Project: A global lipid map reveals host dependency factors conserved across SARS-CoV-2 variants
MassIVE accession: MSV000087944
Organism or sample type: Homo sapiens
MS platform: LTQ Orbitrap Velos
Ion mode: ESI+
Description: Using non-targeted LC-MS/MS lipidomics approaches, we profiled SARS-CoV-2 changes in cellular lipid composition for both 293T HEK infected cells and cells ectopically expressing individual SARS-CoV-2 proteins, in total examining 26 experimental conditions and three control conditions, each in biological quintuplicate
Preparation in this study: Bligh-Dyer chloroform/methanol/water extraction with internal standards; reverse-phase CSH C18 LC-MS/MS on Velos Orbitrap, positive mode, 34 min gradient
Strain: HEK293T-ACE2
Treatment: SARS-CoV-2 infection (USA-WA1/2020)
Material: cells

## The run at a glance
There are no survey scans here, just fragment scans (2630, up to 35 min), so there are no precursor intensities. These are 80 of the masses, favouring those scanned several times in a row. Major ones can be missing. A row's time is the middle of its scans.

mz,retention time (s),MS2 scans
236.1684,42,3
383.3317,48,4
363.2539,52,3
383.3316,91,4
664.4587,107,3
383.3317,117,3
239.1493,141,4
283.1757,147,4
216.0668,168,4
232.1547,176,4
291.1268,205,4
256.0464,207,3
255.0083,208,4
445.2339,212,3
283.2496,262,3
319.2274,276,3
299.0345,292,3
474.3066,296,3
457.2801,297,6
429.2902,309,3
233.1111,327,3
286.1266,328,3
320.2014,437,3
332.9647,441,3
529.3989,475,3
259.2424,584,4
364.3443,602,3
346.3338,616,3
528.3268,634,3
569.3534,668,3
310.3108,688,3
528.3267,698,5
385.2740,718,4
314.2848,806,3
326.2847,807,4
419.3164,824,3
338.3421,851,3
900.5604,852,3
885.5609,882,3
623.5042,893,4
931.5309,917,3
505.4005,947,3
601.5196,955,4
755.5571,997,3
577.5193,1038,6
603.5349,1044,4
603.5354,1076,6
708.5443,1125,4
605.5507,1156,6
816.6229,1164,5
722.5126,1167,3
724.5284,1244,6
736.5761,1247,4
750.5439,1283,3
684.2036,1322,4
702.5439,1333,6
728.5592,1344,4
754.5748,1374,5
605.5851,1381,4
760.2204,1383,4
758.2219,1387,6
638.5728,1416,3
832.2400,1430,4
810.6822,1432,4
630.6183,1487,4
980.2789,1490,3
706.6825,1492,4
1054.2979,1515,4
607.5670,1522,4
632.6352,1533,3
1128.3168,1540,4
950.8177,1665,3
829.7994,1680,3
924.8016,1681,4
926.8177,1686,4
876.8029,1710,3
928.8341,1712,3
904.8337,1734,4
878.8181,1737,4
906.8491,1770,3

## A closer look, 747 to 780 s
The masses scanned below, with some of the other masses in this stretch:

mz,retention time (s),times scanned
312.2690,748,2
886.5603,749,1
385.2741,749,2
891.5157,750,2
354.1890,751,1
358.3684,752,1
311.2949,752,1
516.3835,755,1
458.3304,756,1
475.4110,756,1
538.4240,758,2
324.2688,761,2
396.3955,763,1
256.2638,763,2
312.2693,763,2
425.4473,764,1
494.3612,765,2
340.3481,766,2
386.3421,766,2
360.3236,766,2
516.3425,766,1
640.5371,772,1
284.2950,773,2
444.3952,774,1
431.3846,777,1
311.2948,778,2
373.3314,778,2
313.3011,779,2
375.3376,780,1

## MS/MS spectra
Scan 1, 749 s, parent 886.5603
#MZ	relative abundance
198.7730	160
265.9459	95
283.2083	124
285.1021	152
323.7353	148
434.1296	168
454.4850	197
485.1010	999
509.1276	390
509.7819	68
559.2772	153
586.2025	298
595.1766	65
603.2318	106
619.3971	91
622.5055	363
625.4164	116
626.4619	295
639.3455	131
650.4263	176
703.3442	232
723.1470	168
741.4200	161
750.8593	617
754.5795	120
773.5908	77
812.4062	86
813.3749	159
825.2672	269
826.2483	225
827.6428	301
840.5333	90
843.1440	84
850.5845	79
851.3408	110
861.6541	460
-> Best ion formula, uncertain: C50H81NO10P+. This ion alone may not settle the call.

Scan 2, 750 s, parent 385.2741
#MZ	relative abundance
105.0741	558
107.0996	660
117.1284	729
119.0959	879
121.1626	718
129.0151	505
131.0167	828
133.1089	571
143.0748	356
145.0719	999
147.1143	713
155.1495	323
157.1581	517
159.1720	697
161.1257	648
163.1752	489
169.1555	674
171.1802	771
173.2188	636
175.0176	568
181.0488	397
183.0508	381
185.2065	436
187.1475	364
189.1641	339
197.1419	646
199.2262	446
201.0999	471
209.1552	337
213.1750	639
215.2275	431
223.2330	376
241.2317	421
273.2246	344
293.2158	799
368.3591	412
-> The ion is C25H37O3+. This scan alone may not settle the call. Much of the strong signal is not assigned to this ion.

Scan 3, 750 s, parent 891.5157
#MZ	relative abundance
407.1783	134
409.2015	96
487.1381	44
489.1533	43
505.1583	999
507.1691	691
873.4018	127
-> Best ion formula, uncertain: C50H77NaO10P+. This scan alone may not settle the call.

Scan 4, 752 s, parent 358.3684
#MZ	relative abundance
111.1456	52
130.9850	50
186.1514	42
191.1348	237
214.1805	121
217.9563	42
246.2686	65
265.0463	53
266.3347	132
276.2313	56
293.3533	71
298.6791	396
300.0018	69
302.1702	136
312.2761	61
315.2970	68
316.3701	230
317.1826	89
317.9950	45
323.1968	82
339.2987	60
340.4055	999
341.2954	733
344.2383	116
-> Best ion formula, uncertain: C22H48NO2+. Much of the strong signal is not assigned to this ion.

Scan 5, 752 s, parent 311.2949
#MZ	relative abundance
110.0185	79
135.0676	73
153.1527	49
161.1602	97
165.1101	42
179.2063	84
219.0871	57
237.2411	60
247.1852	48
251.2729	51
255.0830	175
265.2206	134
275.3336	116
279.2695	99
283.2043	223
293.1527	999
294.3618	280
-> Best ion formula, uncertain: C20H39O2+. Much of the strong signal is not assigned to this ion.

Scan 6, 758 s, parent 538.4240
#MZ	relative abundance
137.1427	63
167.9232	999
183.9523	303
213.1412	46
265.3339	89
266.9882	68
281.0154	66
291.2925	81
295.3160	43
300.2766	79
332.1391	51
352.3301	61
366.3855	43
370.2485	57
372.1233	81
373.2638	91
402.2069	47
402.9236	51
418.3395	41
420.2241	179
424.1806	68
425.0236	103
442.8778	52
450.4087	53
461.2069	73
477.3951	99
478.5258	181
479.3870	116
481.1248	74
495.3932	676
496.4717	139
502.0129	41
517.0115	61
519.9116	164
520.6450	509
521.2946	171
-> The ion is C28H61NO6P+. This scan alone may not settle the call. Much of the strong signal is not assigned to this ion.

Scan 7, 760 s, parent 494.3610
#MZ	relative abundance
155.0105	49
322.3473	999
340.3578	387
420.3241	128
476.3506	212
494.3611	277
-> [M+H]+ of LPE O-20:1, C25H52NO6P. (p = 0.91).
Annotated peaks:
494.3611: C25H53NO6P+ precursor
476.3506: C25H51NO5P+ (loss of H2O)
420.3241: C22H47NO4P+ (loss of C3H6O2)
340.3578: C22H46NO+
322.3473: C22H44N+
155.0105: C3H8O5P+

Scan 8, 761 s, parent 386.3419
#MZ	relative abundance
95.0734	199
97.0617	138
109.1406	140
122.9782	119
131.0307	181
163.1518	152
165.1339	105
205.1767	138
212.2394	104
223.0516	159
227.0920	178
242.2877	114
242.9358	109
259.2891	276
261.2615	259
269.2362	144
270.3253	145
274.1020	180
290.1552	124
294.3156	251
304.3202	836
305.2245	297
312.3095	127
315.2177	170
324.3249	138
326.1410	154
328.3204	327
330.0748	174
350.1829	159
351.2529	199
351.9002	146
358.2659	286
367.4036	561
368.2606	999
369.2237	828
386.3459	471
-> Best ion formula, uncertain: C26H44NO+. This scan alone may not settle the call. Much of the strong signal is not assigned to this ion.

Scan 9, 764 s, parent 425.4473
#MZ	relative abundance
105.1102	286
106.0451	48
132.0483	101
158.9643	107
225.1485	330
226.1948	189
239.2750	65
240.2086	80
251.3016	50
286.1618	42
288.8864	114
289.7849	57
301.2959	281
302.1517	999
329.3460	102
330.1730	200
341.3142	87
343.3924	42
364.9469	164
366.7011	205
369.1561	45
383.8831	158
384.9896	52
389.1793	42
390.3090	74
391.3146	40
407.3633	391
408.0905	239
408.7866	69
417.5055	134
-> Best ion formula, uncertain: C27H57N2O+. This scan alone may not settle the call. Much of the strong signal is not assigned to this ion.

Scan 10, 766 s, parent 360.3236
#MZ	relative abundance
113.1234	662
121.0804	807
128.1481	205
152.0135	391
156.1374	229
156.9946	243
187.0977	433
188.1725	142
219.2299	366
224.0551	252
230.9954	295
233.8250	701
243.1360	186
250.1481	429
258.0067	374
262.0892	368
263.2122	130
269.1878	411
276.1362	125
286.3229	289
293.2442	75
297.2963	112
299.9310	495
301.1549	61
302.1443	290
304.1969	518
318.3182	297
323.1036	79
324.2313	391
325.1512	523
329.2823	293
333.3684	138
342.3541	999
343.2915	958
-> Best ion formula, uncertain: C22H43NNaO+. This ion alone may not settle the call. Much of the strong signal is not assigned to this ion.

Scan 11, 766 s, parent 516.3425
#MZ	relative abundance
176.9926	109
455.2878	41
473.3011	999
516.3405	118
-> Comes out with scan 7, and the two masses fit one molecule, C25H52NO6P, as [M+H]+ there and [M+Na]+ here. Probably LPE O-20:1, C25H52NO6P, as [M+Na]+. (p = 0.73).
Annotated peaks:
516.3405: C25H52NNaO6P+ precursor
473.3011: C23H47NaO6P+ (loss of C2H5N)
176.9926: C3H7NaO5P+

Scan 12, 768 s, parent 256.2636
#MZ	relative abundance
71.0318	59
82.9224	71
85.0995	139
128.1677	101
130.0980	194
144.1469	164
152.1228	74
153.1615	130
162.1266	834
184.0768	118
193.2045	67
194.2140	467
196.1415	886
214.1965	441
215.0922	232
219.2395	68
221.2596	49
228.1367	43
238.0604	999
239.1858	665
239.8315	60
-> Best ion formula, uncertain: C16H34NO+. This scan alone may not settle the call. Much of the strong signal is not assigned to this ion.

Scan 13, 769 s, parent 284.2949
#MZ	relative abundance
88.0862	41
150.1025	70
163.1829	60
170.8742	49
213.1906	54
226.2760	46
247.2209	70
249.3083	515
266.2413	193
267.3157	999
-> Best ion formula, uncertain: C18H38NO+. Much of the strong signal is not assigned to this ion.

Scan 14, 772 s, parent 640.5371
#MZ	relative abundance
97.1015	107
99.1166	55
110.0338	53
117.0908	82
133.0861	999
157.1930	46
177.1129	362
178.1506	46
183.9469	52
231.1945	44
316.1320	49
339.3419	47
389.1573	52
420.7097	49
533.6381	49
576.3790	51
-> [M+NH4]+ of C34H70O9; a weak lead is CCCCCCCCCCCCCCCCCCOCCOCCOCCOCCOCCOCCOCCOCCO or something close to it. (p = 0.64). Likely class: Organooxygen compounds.
Annotated peaks:
117.0908: C6H13O2+
99.1166: C7H15+
97.1015: C7H13+

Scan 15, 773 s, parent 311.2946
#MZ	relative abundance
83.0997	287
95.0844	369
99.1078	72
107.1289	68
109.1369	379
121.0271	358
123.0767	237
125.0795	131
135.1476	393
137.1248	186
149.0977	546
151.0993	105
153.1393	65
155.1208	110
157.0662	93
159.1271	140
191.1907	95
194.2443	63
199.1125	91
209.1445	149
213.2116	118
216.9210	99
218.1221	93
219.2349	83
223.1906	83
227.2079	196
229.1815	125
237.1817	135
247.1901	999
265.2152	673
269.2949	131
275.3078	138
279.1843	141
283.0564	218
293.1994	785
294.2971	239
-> Best ion formula, uncertain: C20H39O2+. Much of the strong signal is not assigned to this ion.

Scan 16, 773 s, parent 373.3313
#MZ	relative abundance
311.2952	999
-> Likely formula C22H44O4 ([M+H]+, ion C22H45O4+). This scan alone may not settle the call. (p = 0.73).
Possible structures for C22H44O4 [M+H]+ (probability):
2-(2-hydroxyethoxy)ethyl octadecanoate, CCCCCCCCCCCCCCCCCC(=O)OCCOCCO 0.31
2-(2-hydroxyethoxy)ethyl 16-methylheptadecanoate, CC(C)CCCCCCCCCCCCCCC(=O)OCCOCCO 0.09
something else 0.60
Annotated peaks:
311.2952: C20H39O2+ (loss of C2H6O2)

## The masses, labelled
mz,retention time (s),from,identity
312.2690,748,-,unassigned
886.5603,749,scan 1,tentatively C50H81NO10P+
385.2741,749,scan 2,probably C25H37O3+ (the spectrum may be mixed)
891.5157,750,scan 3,tentatively C50H77NaO10P+
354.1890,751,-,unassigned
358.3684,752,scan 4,tentatively C22H48NO2+ (the spectrum may be mixed)
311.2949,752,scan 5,tentatively C20H39O2+ (the spectrum may be mixed)
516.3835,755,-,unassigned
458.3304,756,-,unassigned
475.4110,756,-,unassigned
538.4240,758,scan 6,probably C28H61NO6P+ (the spectrum may be mixed)
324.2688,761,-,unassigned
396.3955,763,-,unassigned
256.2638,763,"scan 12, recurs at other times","tentatively C16H34NO+ (the spectrum may be mixed) (perhaps background, or a peak's tail)"
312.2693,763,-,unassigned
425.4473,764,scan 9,tentatively C27H57N2O+ (the spectrum may be mixed)
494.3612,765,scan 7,"LPE O-20:1, C25H52NO6P [M+H]+"
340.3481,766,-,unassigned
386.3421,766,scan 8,tentatively C26H44NO+ (the spectrum may be mixed)
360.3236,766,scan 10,tentatively C22H43NNaO+ (the spectrum may be mixed)
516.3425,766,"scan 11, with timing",probably [M+Na]+ of the molecule that gives 494.3612 (LPE O-20:1)
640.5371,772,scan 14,"tentatively CCCCCCCCCCCCCCCCCCOCCOCCOCCOCCOCCOCCOCCOCCO or an isomer, C34H70O9 [M+NH4]+, usually a lab contaminant"
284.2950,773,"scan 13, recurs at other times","tentatively C18H38NO+ (the spectrum may be mixed) (perhaps background, or a peak's tail)"
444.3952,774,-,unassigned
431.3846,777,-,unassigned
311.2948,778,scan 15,tentatively C20H39O2+ (the spectrum may be mixed)
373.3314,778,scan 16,probably C22H44O4 [M+H]+
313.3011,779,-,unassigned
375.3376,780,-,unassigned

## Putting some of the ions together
- At 765 s, 2 masses probably come from one molecule, LPE O-20:1 (C25H52NO6P): 494.3612 [M+H]+ and 516.3425 [M+Na]+.